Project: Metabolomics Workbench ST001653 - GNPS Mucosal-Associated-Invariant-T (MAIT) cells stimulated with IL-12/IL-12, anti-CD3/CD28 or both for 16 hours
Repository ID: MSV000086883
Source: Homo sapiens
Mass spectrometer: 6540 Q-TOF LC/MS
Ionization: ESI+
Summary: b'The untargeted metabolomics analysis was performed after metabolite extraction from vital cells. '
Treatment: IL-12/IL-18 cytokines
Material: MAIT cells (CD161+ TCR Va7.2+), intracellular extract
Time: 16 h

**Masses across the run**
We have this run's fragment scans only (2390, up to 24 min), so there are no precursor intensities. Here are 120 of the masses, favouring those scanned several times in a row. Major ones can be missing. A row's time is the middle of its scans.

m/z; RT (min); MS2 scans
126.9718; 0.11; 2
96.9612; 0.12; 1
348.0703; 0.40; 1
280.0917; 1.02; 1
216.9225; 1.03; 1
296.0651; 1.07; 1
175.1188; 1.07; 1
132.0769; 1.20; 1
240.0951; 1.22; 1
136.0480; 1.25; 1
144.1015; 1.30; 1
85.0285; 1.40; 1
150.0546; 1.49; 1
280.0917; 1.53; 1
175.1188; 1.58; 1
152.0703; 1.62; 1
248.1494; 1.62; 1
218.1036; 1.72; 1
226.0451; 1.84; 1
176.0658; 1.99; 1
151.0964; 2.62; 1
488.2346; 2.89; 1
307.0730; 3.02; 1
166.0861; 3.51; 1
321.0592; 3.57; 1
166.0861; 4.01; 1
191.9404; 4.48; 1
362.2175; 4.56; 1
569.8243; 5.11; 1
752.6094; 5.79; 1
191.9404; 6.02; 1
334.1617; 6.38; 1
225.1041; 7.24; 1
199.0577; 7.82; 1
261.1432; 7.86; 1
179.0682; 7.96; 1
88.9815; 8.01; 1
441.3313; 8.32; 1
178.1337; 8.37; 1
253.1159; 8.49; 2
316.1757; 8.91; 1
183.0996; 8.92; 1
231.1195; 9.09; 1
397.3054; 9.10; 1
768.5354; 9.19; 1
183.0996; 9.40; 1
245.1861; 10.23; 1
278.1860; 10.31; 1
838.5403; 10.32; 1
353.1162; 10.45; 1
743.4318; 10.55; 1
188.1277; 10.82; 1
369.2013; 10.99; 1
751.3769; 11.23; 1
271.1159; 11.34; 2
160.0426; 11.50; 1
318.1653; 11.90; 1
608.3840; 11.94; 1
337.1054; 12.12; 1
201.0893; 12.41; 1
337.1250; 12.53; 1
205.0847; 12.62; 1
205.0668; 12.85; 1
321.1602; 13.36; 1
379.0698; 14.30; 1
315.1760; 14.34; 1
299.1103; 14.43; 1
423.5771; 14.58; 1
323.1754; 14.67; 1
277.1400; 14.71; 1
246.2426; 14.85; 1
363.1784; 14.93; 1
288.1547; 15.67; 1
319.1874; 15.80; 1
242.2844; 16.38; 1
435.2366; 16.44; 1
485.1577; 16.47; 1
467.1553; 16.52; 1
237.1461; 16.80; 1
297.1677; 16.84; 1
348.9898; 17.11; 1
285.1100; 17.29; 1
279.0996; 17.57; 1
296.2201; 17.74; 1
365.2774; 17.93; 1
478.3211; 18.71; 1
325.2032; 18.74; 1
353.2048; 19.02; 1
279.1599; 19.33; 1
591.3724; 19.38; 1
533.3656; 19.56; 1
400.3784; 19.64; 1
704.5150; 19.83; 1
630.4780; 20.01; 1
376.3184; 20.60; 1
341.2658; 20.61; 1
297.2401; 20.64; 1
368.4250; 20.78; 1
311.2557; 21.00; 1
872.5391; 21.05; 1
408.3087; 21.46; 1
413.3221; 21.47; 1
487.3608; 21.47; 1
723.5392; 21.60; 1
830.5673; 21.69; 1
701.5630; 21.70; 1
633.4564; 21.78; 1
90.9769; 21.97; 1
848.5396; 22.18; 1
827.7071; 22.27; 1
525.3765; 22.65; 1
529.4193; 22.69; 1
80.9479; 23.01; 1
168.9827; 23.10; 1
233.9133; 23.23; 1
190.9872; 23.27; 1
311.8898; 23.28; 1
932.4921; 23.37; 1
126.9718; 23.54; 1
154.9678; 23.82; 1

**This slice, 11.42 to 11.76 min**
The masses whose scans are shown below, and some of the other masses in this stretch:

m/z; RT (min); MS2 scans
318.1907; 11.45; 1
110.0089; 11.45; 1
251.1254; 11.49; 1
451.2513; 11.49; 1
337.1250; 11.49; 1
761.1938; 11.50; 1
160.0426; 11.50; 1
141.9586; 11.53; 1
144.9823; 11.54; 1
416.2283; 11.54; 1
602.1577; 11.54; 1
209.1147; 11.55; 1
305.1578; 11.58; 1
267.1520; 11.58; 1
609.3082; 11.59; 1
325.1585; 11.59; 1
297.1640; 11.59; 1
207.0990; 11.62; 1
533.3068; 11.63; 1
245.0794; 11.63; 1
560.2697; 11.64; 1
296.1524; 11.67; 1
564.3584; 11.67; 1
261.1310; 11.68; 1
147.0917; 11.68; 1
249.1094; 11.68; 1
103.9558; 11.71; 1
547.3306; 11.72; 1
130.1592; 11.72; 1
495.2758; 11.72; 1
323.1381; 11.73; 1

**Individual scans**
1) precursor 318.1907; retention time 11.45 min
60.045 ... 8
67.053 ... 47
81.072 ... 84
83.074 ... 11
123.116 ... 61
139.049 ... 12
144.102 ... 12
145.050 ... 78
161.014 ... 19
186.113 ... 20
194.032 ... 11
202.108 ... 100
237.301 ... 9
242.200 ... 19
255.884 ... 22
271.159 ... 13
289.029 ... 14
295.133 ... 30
Ion formula probably C15H28NO6+.

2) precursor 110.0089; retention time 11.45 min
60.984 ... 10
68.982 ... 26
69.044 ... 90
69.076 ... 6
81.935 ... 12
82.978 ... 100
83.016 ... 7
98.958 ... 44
Likely inorganic or metal-containing ion.

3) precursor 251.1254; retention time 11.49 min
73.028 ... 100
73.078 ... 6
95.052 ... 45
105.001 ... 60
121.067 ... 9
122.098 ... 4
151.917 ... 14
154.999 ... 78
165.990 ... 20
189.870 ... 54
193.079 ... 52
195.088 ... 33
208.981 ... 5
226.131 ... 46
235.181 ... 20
Ion formula probably C12H20NaO4+. This scan alone may not settle the call. Some main peaks are unassigned, so the spectrum may be mixed.

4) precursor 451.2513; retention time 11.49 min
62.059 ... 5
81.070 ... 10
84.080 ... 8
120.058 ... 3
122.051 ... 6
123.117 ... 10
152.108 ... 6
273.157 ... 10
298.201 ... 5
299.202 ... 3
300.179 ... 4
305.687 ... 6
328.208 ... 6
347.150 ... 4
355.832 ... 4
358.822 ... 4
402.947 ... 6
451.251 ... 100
Low-mass fragments fit 152.108 C9H14NO+, 123.117 C9H15+, 84.080 C5H10N+, 81.070 C6H9+. Often a marker: 84.080 (lysine or pipecolate immonium); isomers are possible.

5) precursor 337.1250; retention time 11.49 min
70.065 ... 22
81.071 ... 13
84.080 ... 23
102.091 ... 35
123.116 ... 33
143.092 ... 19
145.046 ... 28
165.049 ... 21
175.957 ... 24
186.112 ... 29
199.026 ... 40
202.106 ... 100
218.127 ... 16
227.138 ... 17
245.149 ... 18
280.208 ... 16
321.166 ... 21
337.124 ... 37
Low-mass fragments fit 143.092 C5H11N4O+, 123.116 C9H15+, 102.091 C5H12NO+, 84.080 C5H10N+, 70.065 C4H8N+. Often a marker: 84.080 (lysine or pipecolate immonium), 70.065 (proline immonium); isomers are possible. Ranked ion formulas (unconfirmed): C13H17N6O5+, score 0.12.

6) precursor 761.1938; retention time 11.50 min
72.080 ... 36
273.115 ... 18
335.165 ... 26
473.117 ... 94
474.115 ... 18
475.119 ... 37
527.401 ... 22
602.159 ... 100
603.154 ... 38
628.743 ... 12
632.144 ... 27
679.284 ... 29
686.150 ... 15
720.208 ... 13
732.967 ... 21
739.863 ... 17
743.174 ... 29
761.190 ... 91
Low-mass fragments fit 72.080 C4H10N+.

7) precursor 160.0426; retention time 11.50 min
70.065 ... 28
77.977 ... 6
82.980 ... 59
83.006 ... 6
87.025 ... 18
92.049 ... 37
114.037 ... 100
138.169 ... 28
Ion C6H10NO2S+, likely [M+H]+ of C6H9NO2S; structure open.
Ranked candidates for C6H9NO2S [M+H]+:
  5,5-dimethyl-4H-1,3-thiazole-4-carboxylic acid, CC1(C)SC=NC1C(=O)O (34%)
  not listed (66%)
Annotated peaks:
  114.037 = C5H8NS+ (CH2O2 lost)
  92.049 = C6H6N+
  70.065 = C4H8N+ (C2H2O2S lost)

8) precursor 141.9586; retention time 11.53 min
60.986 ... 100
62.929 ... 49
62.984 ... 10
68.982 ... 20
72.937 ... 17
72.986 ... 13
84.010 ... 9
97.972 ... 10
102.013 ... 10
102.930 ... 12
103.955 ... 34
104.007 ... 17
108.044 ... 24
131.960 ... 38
Likely inorganic or metal-containing ion.

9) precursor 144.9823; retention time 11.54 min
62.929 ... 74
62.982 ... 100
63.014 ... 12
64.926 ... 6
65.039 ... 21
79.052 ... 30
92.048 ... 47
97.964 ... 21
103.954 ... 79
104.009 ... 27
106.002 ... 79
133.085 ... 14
Likely inorganic or metal-containing ion. This scan alone may not settle the call.

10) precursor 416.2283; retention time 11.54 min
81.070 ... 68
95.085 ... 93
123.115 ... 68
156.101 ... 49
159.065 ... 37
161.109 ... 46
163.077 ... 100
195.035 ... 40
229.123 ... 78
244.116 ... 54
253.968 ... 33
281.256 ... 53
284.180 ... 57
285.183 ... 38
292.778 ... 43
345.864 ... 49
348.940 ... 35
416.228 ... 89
Low-mass fragments fit 95.085 C7H11+, 81.070 C6H9+.

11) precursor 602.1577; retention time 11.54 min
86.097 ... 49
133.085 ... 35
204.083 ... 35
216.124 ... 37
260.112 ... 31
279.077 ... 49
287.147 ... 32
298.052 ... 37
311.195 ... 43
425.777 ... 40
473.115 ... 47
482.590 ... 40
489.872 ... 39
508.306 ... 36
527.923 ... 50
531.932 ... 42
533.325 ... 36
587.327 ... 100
Mass differences fit C5H7NO3 to 473.115. Low-mass fragments fit 86.097 C5H12N+. Often a marker: 86.097 (leucine or isoleucine immonium); isomers are possible.

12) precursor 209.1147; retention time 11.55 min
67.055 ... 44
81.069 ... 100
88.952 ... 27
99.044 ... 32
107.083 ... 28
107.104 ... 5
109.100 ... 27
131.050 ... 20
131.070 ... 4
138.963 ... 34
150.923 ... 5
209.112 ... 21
Ion formula probably C10H18NaO3+.
Annotated peaks:
  131.070 = C6H11O3+ (C4H7Na lost)
  109.100 = C8H13+
  99.044 = C5H7O2+
  81.069 = C6H9+
  67.055 = C5H7+

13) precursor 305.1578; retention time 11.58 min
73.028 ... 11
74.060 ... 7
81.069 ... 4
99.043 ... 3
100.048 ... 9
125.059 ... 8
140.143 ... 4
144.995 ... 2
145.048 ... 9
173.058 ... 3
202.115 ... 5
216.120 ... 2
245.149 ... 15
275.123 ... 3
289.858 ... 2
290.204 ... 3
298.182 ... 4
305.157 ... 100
Low-mass fragments fit 140.143 C9H18N+, 74.060 C3H8NO+, 73.028 C3H5O2+.

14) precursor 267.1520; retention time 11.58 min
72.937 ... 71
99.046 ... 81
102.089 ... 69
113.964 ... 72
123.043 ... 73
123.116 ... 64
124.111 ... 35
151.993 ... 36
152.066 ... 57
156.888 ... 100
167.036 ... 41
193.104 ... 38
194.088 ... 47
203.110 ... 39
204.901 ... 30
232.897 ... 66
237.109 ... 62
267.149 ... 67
Low-mass fragments fit 123.116 C9H15+.

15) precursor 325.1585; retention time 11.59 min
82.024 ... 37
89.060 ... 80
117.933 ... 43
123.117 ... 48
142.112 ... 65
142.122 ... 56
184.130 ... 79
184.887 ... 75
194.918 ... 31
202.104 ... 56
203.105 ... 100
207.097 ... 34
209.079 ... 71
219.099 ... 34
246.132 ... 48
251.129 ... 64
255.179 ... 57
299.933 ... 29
Low-mass fragments fit 123.117 C9H15+, 89.060 C4H9O2+. Often a marker: 89.060 (polyethylene glycol unit); isomers are possible.

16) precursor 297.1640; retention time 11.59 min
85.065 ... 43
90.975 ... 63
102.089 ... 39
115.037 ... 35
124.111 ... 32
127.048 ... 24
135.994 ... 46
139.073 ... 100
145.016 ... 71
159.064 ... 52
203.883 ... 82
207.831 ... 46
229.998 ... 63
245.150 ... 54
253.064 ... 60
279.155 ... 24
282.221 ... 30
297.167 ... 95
Low-mass fragments fit 85.065 C5H9O+.

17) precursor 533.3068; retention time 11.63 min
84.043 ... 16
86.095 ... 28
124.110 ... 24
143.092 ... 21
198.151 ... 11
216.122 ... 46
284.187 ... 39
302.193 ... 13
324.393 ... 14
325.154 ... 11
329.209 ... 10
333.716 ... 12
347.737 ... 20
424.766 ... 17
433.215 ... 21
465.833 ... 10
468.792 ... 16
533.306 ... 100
Low-mass fragments fit 143.092 C5H11N4O+.

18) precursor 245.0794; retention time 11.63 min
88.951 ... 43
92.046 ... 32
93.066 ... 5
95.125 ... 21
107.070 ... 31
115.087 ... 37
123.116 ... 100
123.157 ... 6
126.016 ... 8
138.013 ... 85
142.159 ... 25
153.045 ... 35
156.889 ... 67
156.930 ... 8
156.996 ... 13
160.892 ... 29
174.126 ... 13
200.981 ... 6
Low-mass fragments fit 115.087 C5H11N2O+, 107.070 C4H11O3+.

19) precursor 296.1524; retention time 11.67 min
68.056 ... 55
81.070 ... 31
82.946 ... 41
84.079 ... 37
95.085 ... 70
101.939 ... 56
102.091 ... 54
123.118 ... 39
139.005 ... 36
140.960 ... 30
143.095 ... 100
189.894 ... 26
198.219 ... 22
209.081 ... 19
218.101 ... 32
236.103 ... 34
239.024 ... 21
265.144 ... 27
Low-mass fragments fit 95.085 C7H11+, 81.070 C6H9+.

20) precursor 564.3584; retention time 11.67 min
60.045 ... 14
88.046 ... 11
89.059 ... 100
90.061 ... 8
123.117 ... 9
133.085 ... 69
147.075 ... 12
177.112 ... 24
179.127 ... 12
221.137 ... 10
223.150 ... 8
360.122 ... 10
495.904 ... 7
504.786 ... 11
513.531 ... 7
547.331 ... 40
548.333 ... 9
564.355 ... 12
Likely dodecaethylene glycol, OCCOCCOCCOCCOCCOCCOCCOCCOCCOCCOCCOCCO (C24H50O13, [M+NH4]+).
Ranked candidates for C24H50O13 [M+NH4]+:
  dodecaethylene glycol, OCCOCCOCCOCCOCCOCCOCCOCCOCCOCCOCCOCCO (83%)
  not listed (17%)
Annotated peaks:
  564.355 = precursor
  547.331 = C24H51O13+ (NH3 lost)
  221.137 = C10H21O5+
  179.127 = C8H19O4+
  177.112 = C8H17O4+
  133.085 = C6H13O3+
  123.117 = C9H15+
  89.059 = C4H9O2+

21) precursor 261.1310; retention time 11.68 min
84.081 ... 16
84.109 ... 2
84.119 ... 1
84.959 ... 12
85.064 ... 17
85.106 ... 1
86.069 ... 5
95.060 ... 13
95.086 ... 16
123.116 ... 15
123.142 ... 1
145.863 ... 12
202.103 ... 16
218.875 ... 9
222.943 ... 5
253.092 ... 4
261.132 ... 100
Low-mass fragments fit 123.116 C9H15+, 95.086 C7H11+, 95.060 C5H7N2+, 84.081 C5H10N+. Often a marker: 84.081 (lysine or pipecolate immonium); isomers are possible.

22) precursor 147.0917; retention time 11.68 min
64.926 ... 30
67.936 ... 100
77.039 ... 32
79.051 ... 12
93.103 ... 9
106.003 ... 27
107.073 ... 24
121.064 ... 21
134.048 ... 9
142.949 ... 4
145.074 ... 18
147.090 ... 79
Ion formula probably C9H11N2+. Some main peaks are unassigned, so the spectrum may be mixed.

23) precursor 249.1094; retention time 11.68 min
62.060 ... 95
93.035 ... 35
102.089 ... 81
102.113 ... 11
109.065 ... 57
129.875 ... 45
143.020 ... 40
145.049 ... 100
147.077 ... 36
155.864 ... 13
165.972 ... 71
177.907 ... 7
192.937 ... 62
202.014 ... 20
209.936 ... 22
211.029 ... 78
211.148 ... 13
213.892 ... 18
Ion formula probably C12H18NaO4+. Some main peaks are unassigned, so the spectrum may be mixed.

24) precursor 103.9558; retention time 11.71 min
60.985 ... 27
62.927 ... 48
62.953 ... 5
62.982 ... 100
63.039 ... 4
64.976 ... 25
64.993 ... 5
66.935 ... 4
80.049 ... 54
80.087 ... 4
Likely inorganic or metal-containing ion.

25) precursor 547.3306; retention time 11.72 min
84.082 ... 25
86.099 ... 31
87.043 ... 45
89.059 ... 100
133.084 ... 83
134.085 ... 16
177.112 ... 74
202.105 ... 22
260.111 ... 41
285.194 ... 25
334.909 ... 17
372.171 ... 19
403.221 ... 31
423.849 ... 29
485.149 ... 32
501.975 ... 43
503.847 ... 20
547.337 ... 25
Comes out with scan 20, and together they fit one molecule, C24H50O13, as [M+NH4]+ there and [M+H]+ here. Without that clue: Low-mass fragments fit 89.059 C4H9O2+, 87.043 C4H7O2+, 84.082 C5H10N+. Often a marker: 89.059 (polyethylene glycol unit), 84.082 (lysine or pipecolate immonium); isomers are possible.

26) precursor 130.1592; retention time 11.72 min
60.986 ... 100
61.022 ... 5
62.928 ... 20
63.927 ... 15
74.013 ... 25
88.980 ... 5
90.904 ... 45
Ion formula probably C8H20N+. This scan alone may not settle the call. Some main peaks are unassigned, so the spectrum may be mixed.

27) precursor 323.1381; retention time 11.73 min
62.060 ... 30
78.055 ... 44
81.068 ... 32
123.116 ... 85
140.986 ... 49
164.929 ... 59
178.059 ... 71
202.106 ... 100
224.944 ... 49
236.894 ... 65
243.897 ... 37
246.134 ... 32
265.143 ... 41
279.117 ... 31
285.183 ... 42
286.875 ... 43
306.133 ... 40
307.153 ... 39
Low-mass fragments fit 123.116 C9H15+, 78.055 C2H8NO2+, 62.060 C2H8NO+.

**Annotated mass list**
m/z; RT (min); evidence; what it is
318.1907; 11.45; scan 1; tentatively C15H28NO6+
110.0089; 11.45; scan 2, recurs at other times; probably an inorganic or metal-containing ion (perhaps background, or a peak's tail)
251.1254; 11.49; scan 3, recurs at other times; tentatively C12H20NaO4+ (the spectrum may be mixed) (perhaps background, or a peak's tail)
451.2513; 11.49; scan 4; unknown
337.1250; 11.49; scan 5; unknown
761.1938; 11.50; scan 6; unknown
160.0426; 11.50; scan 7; probably C6H9NO2S [M+H]+
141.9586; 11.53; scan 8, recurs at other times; probably an inorganic or metal-containing ion (perhaps background, or a peak's tail)
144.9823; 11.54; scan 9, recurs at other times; probably an inorganic or metal-containing ion (perhaps background, or a peak's tail)
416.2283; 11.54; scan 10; unknown
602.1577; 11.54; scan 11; unknown
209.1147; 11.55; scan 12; tentatively C10H18NaO3+
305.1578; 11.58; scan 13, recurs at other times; unknown (perhaps background, or a peak's tail)
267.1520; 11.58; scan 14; unknown
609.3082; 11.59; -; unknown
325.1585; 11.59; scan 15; unknown
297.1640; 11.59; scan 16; unknown
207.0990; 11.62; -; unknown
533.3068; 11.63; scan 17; unknown
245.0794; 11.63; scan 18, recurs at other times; unknown (perhaps background, or a peak's tail)
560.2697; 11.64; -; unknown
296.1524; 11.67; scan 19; unknown
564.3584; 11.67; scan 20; likely dodecaethylene glycol, C24H50O13 [M+NH4]+, usually a lab contaminant
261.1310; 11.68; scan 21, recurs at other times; unknown (perhaps background, or a peak's tail)
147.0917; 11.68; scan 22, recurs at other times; tentatively C9H11N2+ (the spectrum may be mixed) (perhaps background, or a peak's tail)
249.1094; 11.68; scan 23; tentatively C12H18NaO4+ (the spectrum may be mixed)
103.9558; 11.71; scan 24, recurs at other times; probably an inorganic or metal-containing ion (perhaps background, or a peak's tail)
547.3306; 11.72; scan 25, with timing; probably [M+H]+ of the molecule that gives 564.3584 (likely dodecaethylene glycol), usually a lab contaminant
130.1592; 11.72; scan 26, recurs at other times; tentatively C8H20N+ (the spectrum may be mixed) (perhaps background, or a peak's tail)
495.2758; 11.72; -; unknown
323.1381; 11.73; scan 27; unknown

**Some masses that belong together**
- At 11.67 min, 2 masses probably come from one molecule, likely dodecaethylene glycol (C24H50O13), usually a lab contaminant: 564.3584 [M+NH4]+ and 547.3306 [M+H]+.